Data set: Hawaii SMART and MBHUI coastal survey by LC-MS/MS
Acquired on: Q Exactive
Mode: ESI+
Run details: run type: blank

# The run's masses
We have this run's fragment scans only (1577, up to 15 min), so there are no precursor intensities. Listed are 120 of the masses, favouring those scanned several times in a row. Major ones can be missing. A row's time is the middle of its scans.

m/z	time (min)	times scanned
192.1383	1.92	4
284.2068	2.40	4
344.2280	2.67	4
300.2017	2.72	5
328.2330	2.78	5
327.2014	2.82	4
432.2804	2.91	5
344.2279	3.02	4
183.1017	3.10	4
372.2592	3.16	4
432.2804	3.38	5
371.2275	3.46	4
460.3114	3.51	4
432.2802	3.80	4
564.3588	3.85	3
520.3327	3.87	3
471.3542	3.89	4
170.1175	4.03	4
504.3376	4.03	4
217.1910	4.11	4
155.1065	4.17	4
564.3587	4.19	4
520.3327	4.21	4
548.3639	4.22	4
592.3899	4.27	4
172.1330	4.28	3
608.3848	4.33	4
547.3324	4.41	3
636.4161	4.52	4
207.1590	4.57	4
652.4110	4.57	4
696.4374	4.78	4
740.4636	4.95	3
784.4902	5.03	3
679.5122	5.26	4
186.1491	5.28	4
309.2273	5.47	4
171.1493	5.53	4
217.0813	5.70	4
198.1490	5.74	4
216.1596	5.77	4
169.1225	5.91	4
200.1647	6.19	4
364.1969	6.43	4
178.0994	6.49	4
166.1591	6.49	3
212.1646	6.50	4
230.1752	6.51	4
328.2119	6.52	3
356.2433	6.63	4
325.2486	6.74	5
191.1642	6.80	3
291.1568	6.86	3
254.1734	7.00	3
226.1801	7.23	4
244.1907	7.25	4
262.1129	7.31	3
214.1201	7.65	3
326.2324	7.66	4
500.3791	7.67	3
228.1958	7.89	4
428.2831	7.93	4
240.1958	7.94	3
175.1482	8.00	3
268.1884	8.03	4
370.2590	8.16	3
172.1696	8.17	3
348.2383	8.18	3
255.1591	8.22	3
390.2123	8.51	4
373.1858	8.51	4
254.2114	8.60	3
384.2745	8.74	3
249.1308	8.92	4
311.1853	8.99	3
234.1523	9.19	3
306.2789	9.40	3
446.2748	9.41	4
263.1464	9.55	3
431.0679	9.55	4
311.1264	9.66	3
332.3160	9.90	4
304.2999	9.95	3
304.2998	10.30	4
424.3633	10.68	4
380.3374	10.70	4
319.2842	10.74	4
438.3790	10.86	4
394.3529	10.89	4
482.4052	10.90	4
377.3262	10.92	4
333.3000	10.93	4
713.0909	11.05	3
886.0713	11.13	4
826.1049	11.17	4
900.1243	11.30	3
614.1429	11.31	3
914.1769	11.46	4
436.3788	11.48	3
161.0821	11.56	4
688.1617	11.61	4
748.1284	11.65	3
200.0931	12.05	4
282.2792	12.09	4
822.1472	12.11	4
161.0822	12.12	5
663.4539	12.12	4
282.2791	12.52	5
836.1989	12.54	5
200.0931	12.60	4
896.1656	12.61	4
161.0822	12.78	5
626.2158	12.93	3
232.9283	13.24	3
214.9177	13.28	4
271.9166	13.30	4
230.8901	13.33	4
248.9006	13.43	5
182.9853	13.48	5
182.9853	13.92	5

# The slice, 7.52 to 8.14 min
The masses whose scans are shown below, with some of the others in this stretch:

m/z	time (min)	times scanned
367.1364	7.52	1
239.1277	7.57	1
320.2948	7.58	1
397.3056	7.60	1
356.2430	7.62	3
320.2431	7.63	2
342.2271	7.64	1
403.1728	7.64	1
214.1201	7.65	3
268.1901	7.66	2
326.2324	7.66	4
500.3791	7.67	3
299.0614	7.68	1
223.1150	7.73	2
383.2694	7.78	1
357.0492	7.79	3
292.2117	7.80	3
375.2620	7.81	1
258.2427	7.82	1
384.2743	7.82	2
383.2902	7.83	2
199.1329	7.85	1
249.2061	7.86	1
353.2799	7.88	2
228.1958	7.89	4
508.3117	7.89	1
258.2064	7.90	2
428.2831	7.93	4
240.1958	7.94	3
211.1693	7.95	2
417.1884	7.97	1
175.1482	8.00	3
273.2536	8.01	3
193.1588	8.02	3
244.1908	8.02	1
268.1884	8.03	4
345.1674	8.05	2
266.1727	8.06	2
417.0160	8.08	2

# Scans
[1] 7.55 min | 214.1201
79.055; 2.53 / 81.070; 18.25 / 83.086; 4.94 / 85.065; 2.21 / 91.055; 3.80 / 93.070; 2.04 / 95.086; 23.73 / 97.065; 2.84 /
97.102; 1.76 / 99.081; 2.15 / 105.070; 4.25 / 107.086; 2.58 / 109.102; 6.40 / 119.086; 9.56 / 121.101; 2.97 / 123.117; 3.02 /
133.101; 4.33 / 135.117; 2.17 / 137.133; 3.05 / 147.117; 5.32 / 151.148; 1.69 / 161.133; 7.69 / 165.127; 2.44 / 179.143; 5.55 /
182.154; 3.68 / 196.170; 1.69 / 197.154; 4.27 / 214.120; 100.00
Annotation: Tentative composition C12H17NNaO+.
Peaks:
  79.055 = C6H7+
  81.070 = C6H9+
  83.086 = C6H11+
  85.065 = C5H9O+
  91.055 = C7H7+
  93.070 = C7H9+
  95.086 = C7H11+
  97.065 = C6H9O+
  97.102 = C7H13+
  99.081 = C6H11O+
  105.070 = C8H9+
  107.086 = C8H11+
  109.102 = C8H13+
  119.086 = C9H11+ (C3H6NNaO lost)
  121.101 = C9H13+ (C3H4NNaO lost)
  123.117 = C9H15+ (C3H2NNaO lost)
  133.101 = C10H13+ (C2H4NNaO lost)
  135.117 = C10H15+ (C2H2NNaO lost)
  137.133 = C10H17+ (C2NNaO lost)
  147.117 = C11H15+ (CH2NNaO lost)
  161.133 = C12H17+ (NNaO lost)
  165.127 = C11H17O+ (CNNa lost)
  214.120 = C12H17NNaO+ (precursor)

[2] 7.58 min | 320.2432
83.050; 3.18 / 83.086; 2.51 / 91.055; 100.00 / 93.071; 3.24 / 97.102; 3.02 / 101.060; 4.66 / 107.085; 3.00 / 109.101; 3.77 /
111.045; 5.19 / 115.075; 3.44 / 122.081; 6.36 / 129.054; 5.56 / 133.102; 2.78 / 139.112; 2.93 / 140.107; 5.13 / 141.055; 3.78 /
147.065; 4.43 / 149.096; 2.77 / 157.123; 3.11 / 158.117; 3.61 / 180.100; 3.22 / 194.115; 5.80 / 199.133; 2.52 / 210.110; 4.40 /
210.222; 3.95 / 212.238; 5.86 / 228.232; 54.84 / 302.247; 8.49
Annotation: Tentative formulas, best first: C16H34NO5+, score 0.77. Under C16H34NO5+: fragment formulas: 228.232 C14H30NO+, 212.238 C14H30N+, 147.065 C6H11O4+, 129.054 C6H9O3+, 111.045 C6H7O2+, 101.060 C5H9O2+, 91.055 C7H7+.

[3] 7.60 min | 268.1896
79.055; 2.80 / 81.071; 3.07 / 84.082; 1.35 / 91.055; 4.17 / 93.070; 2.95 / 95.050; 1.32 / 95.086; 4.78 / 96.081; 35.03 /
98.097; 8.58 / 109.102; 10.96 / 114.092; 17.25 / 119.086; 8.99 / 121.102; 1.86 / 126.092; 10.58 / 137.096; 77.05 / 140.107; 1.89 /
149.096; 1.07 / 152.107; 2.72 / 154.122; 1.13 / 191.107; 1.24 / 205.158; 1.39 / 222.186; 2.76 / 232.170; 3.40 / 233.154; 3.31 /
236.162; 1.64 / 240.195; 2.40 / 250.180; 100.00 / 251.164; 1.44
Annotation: Losses from the precursor: H2O to 250.180. Small ions: 137.096 C9H13O+, 126.092 C7H12NO+, 119.086 C9H11+, 114.092 C6H12NO+, 109.102 C8H13+, 98.097 C6H12N+, 96.081 C6H10N+. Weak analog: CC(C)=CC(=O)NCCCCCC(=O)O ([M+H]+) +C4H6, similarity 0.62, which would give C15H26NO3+.

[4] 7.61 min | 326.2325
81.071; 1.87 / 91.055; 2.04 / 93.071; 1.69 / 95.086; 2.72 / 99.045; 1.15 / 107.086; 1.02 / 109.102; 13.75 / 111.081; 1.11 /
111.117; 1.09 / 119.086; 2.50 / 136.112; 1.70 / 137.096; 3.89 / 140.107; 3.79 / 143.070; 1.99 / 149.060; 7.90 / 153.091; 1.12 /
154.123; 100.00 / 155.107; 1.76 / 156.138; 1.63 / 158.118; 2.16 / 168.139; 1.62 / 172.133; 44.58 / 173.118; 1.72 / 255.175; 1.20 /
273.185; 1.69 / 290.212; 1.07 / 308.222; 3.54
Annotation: Ion formula C18H32NO4+; adduct and structure open.
Peaks:
  109.102 = C8H13+
  149.060 = C9H9O2+
  154.123 = C9H16NO+
  172.133 = C9H18NO2+

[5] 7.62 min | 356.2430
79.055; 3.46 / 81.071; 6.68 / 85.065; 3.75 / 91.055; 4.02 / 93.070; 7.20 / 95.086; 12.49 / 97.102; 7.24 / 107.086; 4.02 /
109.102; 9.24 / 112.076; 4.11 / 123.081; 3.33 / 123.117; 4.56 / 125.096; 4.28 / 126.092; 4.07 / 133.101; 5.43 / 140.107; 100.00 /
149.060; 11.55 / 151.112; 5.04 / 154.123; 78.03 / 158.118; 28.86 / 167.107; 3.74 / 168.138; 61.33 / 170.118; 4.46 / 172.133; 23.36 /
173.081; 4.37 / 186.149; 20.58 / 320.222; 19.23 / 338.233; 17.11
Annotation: Likely formula C19H33NO5 ([M+H]+, ion C19H34NO5+).
Peaks:
  81.071 = C6H9+
  91.055 = C7H7+
  93.070 = C7H9+
  95.086 = C7H11+
  97.102 = C7H13+
  107.086 = C8H11+
  109.102 = C8H13+
  112.076 = C6H10NO+
  123.117 = C9H15+
  125.096 = C8H13O+
  126.092 = C7H12NO+
  133.101 = C10H13+
  140.107 = C8H14NO+
  149.060 = C9H9O2+
  151.112 = C10H15O+
  154.123 = C9H16NO+
  158.118 = C8H16NO2+
  168.138 = C10H18NO+
  170.118 = C9H16NO2+
  172.133 = C9H18NO2+
  173.081 = C8H13O4+
  186.149 = C10H20NO2+
  320.222 = C19H30NO3+ (2 H2O lost)
  338.233 = C19H32NO4+ (H2O lost)

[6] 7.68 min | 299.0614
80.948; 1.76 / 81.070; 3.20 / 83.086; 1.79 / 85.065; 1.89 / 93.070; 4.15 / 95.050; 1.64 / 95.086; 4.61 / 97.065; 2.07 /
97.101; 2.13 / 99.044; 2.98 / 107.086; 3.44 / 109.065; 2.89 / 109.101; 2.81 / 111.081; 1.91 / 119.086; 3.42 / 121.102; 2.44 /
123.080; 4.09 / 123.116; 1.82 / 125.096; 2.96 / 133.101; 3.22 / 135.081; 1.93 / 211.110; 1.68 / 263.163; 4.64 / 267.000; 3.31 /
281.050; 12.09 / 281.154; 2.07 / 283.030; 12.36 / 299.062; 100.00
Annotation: Small ions: 99.044 C5H7O2+, 97.101 C7H13+, 97.065 C6H9O+, 95.086 C7H11+, 95.050 C6H7O+, 93.070 C7H9+, 85.065 C5H9O+, 81.070 C6H9+.

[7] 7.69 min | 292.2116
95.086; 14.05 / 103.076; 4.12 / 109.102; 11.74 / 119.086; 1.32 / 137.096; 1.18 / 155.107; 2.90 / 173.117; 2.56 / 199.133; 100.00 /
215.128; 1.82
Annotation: Ion formula C14H30NO5+; adduct and structure open.
Peaks:
  95.086 = C7H11+
  103.076 = C5H11O2+
  109.102 = C8H13+
  199.133 = C11H19O3+

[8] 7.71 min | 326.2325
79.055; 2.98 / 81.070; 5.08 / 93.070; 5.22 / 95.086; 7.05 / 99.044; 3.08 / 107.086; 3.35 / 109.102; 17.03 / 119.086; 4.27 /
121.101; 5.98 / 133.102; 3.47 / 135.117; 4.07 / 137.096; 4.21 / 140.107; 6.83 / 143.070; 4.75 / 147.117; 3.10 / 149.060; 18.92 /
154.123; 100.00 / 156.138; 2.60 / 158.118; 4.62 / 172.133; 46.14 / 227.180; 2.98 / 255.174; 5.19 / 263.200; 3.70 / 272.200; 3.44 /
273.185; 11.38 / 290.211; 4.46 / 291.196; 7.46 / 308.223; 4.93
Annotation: Likely formula C18H31NO4 ([M+H]+, ion C18H32NO4+).
Peaks:
  81.070 = C6H9+
  93.070 = C7H9+
  95.086 = C7H11+
  109.102 = C8H13+
  119.086 = C9H11+
  121.101 = C9H13+
  135.117 = C10H15+
  137.096 = C9H13O+
  140.107 = C8H14NO+
  143.070 = C7H11O3+
  149.060 = C9H9O2+
  154.123 = C9H16NO+
  158.118 = C8H16NO2+
  172.133 = C9H18NO2+
  255.174 = C18H23O+
  291.196 = C18H27O3+ (H2O + NH3 lost)
  308.223 = C18H30NO3+ (H2O lost)

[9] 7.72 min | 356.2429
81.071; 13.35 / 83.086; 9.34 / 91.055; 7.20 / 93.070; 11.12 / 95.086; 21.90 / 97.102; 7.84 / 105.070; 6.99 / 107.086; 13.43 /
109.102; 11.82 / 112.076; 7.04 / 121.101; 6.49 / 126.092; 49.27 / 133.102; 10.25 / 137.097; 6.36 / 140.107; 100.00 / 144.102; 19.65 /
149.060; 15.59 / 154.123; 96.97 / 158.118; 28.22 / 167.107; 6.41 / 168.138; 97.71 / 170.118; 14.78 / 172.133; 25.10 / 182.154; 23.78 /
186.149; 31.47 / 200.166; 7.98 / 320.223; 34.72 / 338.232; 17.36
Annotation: Likely formula C19H33NO5 ([M+H]+, ion C19H34NO5+).
Peaks:
  81.071 = C6H9+
  83.086 = C6H11+
  91.055 = C7H7+
  93.070 = C7H9+
  95.086 = C7H11+
  97.102 = C7H13+
  105.070 = C8H9+
  107.086 = C8H11+
  109.102 = C8H13+
  112.076 = C6H10NO+
  121.101 = C9H13+
  126.092 = C7H12NO+
  133.102 = C10H13+
  137.097 = C9H13O+
  140.107 = C8H14NO+
  144.102 = C7H14NO2+
  149.060 = C9H9O2+
  154.123 = C9H16NO+
  158.118 = C8H16NO2+
  167.107 = C10H15O2+
  168.138 = C10H18NO+
  170.118 = C9H16NO2+
  172.133 = C9H18NO2+
  182.154 = C11H20NO+
  186.149 = C10H20NO2+
  200.166 = C11H22NO2+
  320.223 = C19H30NO3+ (2 H2O lost)

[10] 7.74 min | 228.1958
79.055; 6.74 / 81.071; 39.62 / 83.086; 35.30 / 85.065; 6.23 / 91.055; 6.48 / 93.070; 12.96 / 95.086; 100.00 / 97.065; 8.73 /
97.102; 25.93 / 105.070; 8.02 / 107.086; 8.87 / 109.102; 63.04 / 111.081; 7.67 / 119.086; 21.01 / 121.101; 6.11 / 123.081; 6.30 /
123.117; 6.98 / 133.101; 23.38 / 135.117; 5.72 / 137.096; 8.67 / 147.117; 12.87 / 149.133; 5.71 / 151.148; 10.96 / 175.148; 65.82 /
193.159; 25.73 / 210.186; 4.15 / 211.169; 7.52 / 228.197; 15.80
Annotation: Ion formula C13H26NO2+; adduct and structure open.
Peaks:
  79.055 = C6H7+
  81.071 = C6H9+
  83.086 = C6H11+
  85.065 = C5H9O+
  91.055 = C7H7+
  93.070 = C7H9+
  95.086 = C7H11+
  97.065 = C6H9O+
  97.102 = C7H13+
  105.070 = C8H9+
  107.086 = C8H11+
  109.102 = C8H13+
  111.081 = C7H11O+
  119.086 = C9H11+
  121.101 = C9H13+
  123.081 = C8H11O+
  123.117 = C9H15+
  133.101 = C10H13+
  135.117 = C10H15+
  147.117 = C11H15+
  149.133 = C11H17+
  151.148 = C11H19+ (C2H7NO2 lost)
  175.148 = C13H19+ (2 H2O + NH3 lost)
  193.159 = C13H21O+ (H2O + NH3 lost)
  210.186 = C13H24NO+ (H2O lost)
  228.197 = C13H26NO2+ (precursor)

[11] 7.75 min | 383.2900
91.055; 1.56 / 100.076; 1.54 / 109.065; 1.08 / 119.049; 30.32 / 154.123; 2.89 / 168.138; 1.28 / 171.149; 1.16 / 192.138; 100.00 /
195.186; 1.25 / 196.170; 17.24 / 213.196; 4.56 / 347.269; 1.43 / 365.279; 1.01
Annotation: Likely formula C21H38N2O4 ([M+H]+, ion C21H39N2O4+).
Peaks:
  119.049 = C8H7O+
  192.138 = C12H18NO+
  196.170 = C12H22NO+
  213.196 = C12H25N2O+

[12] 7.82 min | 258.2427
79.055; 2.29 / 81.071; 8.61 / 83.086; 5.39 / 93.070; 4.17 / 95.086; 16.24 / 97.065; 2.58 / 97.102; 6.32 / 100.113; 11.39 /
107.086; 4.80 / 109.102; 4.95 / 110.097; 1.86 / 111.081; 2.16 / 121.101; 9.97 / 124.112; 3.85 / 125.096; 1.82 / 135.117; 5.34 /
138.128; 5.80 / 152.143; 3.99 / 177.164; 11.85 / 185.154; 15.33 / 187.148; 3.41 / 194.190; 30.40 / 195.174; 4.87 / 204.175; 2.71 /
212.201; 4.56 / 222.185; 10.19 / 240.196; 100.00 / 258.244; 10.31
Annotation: Tentative composition C15H32NO2+.

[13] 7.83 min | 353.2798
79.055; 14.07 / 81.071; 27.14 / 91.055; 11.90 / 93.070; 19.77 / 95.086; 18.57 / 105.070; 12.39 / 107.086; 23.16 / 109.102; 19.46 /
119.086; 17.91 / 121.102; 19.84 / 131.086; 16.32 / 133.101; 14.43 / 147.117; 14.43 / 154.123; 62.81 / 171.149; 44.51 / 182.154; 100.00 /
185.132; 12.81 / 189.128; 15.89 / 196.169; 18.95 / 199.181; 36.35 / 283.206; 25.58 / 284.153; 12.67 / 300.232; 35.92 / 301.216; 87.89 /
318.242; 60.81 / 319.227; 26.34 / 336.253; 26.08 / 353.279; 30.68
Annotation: Ion C20H37N2O3+; neutral C20H36N2O3, RDBE 4; structure open.
Peaks:
  79.055 = C6H7+
  81.071 = C6H9+
  91.055 = C7H7+
  93.070 = C7H9+
  95.086 = C7H11+
  105.070 = C8H9+
  107.086 = C8H11+
  109.102 = C8H13+
  119.086 = C9H11+
  121.102 = C9H13+
  131.086 = C10H11+
  133.101 = C10H13+
  147.117 = C11H15+
  154.123 = C9H16NO+
  171.149 = C9H19N2O+
  182.154 = C11H20NO+
  185.132 = C14H17+
  189.128 = C13H17O+
  196.169 = C12H22NO+
  199.181 = C11H23N2O+
  353.279 = C20H37N2O3+ (precursor)

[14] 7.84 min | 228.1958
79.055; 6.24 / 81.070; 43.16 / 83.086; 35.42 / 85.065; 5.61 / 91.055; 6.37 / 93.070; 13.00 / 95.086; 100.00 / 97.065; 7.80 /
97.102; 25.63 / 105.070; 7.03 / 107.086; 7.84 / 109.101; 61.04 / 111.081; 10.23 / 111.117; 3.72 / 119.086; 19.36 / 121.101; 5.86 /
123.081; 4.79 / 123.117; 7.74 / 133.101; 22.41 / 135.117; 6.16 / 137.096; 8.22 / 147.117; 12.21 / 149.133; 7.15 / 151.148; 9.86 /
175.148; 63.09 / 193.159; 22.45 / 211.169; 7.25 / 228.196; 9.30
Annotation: Ion formula C13H26NO2+; adduct and structure open.
Peaks:
  79.055 = C6H7+
  81.070 = C6H9+
  83.086 = C6H11+
  85.065 = C5H9O+
  91.055 = C7H7+
  93.070 = C7H9+
  95.086 = C7H11+
  97.065 = C6H9O+
  97.102 = C7H13+
  105.070 = C8H9+
  107.086 = C8H11+
  109.101 = C8H13+
  111.081 = C7H11O+
  119.086 = C9H11+
  121.101 = C9H13+
  123.081 = C8H11O+
  123.117 = C9H15+
  133.101 = C10H13+
  135.117 = C10H15+
  147.117 = C11H15+
  149.133 = C11H17+
  151.148 = C11H19+ (C2H7NO2 lost)
  175.148 = C13H19+ (2 H2O + NH3 lost)
  193.159 = C13H21O+ (H2O + NH3 lost)
  211.169 = C13H23O2+ (NH3 lost)
  228.196 = C13H26NO2+ (precursor)

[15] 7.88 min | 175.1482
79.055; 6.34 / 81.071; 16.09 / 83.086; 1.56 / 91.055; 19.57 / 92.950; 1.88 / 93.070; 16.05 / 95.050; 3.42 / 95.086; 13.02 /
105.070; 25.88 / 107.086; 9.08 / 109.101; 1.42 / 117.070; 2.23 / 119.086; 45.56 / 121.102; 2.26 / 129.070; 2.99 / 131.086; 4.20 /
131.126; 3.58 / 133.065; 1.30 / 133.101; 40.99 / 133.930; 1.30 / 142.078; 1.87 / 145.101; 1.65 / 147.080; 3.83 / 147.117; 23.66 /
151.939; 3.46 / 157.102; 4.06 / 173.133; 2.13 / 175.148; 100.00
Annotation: Ion formula C13H19+; adduct and structure open. May be an in-source fragment.
Peaks:
  79.055 = C6H7+ (C7H12 lost)
  81.071 = C6H9+ (C7H10 lost)
  91.055 = C7H7+ (C6H12 lost)
  93.070 = C7H9+ (C6H10 lost)
  95.086 = C7H11+ (C6H8 lost)
  105.070 = C8H9+ (C5H10 lost)
  107.086 = C8H11+ (C5H8 lost)
  117.070 = C9H9+ (C4H10 lost)
  119.086 = C9H11+ (C4H8 lost)
  121.102 = C9H13+ (C4H6 lost)
  131.086 = C10H11+ (C3H8 lost)
  133.101 = C10H13+ (C3H6 lost)
  147.117 = C11H15+ (C2H4 lost)
  175.148 = C13H19+ (precursor)

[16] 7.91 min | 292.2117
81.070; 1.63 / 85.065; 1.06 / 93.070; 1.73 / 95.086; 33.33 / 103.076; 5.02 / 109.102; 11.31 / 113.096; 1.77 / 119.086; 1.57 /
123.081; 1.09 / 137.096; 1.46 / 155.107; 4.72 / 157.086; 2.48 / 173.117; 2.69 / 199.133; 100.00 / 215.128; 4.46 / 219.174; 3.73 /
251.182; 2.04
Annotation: Ion formula C14H30NO5+; adduct and structure open.
Peaks:
  95.086 = C7H11+
  103.076 = C5H11O2+
  109.102 = C8H13+
  155.107 = C9H15O2+
  199.133 = C11H19O3+
  215.128 = C11H19O4+

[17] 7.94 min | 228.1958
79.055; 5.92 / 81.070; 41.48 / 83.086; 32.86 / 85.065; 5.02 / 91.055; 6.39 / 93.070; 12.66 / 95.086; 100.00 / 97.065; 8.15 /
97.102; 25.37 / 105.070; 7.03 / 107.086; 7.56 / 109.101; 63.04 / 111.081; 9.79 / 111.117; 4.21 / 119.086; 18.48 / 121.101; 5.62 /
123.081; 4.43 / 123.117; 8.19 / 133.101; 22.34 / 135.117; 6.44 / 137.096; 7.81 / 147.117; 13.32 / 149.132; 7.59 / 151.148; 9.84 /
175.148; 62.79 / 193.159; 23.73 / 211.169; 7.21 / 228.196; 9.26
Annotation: Ion formula C13H26NO2+; adduct and structure open. Likely class: Fatty Acyls.
Peaks:
  79.055 = C6H7+
  81.070 = C6H9+
  83.086 = C6H11+
  85.065 = C5H9O+
  91.055 = C7H7+
  93.070 = C7H9+
  95.086 = C7H11+
  97.065 = C6H9O+
  97.102 = C7H13+
  105.070 = C8H9+
  107.086 = C8H11+
  109.101 = C8H13+
  111.081 = C7H11O+
  111.117 = C8H15+
  119.086 = C9H11+
  121.101 = C9H13+
  123.081 = C8H11O+
  123.117 = C9H15+
  133.101 = C10H13+
  135.117 = C10H15+
  147.117 = C11H15+
  149.132 = C11H17+
  151.148 = C11H19+ (C2H7NO2 lost)
  175.148 = C13H19+ (2 H2O + NH3 lost)
  193.159 = C13H21O+ (H2O + NH3 lost)
  211.169 = C13H23O2+ (NH3 lost)
  228.196 = C13H26NO2+ (precursor)

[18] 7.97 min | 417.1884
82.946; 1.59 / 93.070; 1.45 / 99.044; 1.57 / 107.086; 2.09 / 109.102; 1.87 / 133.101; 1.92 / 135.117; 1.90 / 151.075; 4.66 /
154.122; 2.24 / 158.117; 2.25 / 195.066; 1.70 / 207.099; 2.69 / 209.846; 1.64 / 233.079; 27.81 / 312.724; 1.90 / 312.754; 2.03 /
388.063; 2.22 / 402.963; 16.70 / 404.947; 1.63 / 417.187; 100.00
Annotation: Small ions: 135.117 C10H15+, 133.101 C10H13+, 109.102 C8H13+, 107.086 C8H11+, 99.044 C5H7O2+, 93.070 C7H9+.

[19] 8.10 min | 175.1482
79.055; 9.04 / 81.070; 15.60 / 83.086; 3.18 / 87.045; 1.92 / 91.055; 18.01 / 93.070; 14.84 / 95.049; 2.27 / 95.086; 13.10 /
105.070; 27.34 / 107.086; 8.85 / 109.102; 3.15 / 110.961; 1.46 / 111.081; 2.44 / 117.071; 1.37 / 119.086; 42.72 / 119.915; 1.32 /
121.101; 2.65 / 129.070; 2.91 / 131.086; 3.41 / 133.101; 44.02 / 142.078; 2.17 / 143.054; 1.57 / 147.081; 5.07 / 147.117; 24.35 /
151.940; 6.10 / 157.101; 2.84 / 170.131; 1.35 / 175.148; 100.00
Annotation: Ion formula C13H19+; adduct and structure open. May be an in-source fragment.
Peaks:
  79.055 = C6H7+ (C7H12 lost)
  81.070 = C6H9+ (C7H10 lost)
  83.086 = C6H11+ (C7H8 lost)
  91.055 = C7H7+ (C6H12 lost)
  93.070 = C7H9+ (C6H10 lost)
  95.086 = C7H11+ (C6H8 lost)
  105.070 = C8H9+ (C5H10 lost)
  107.086 = C8H11+ (C5H8 lost)
  109.102 = C8H13+ (C5H6 lost)
  119.086 = C9H11+ (C4H8 lost)
  121.101 = C9H13+ (C4H6 lost)
  131.086 = C10H11+ (C3H8 lost)
  133.101 = C10H13+ (C3H6 lost)
  147.117 = C11H15+ (C2H4 lost)
  175.148 = C13H19+ (precursor)

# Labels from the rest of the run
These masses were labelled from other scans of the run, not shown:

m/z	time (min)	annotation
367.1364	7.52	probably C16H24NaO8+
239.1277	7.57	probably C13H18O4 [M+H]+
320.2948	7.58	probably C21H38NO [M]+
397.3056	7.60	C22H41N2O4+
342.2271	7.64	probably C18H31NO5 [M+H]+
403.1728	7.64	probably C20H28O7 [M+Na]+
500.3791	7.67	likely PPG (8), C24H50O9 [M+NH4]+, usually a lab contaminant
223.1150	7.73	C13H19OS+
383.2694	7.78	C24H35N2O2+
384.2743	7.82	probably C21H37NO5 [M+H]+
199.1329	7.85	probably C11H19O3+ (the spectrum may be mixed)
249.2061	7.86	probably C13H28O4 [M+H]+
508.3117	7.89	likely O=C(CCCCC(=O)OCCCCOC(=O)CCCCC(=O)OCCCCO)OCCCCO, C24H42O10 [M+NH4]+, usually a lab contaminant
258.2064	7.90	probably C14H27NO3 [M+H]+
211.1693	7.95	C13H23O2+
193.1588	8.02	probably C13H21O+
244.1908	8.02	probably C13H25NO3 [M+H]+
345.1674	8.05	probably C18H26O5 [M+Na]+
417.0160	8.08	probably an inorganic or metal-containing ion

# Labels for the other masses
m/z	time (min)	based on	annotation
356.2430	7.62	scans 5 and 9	probably C19H33NO5 [M+H]+
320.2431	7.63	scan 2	unassigned
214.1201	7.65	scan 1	tentatively C12H17NNaO+
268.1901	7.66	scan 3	unassigned
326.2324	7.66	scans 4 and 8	probably C18H31NO4 [M+H]+
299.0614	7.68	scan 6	unassigned
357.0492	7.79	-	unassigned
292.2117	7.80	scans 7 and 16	C14H30NO5+
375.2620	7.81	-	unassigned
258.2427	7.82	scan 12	tentatively C15H32NO2+
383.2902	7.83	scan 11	probably C21H38N2O4 [M+H]+
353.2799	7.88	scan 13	C20H37N2O3+
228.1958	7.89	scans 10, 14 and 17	C13H26NO2+
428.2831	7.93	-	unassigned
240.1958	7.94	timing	probably [M+H-H2O]+ of the molecule that gives 258.2064 (C14H27NO3)
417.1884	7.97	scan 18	unassigned
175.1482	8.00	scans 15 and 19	C13H19+
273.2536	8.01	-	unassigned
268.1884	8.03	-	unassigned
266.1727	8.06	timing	probably [M+Na]+ of the molecule that gives 244.1908 (C13H25NO3)

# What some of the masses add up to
- At 7.90 min, 2 masses probably come from one molecule, C14H27NO3: 258.2064 [M+H]+ and 240.1958 [M+H-H2O]+.
- At 8.02 min, 2 masses probably come from one molecule, C13H25NO3: 244.1908 [M+H]+ and 266.1727 [M+Na]+.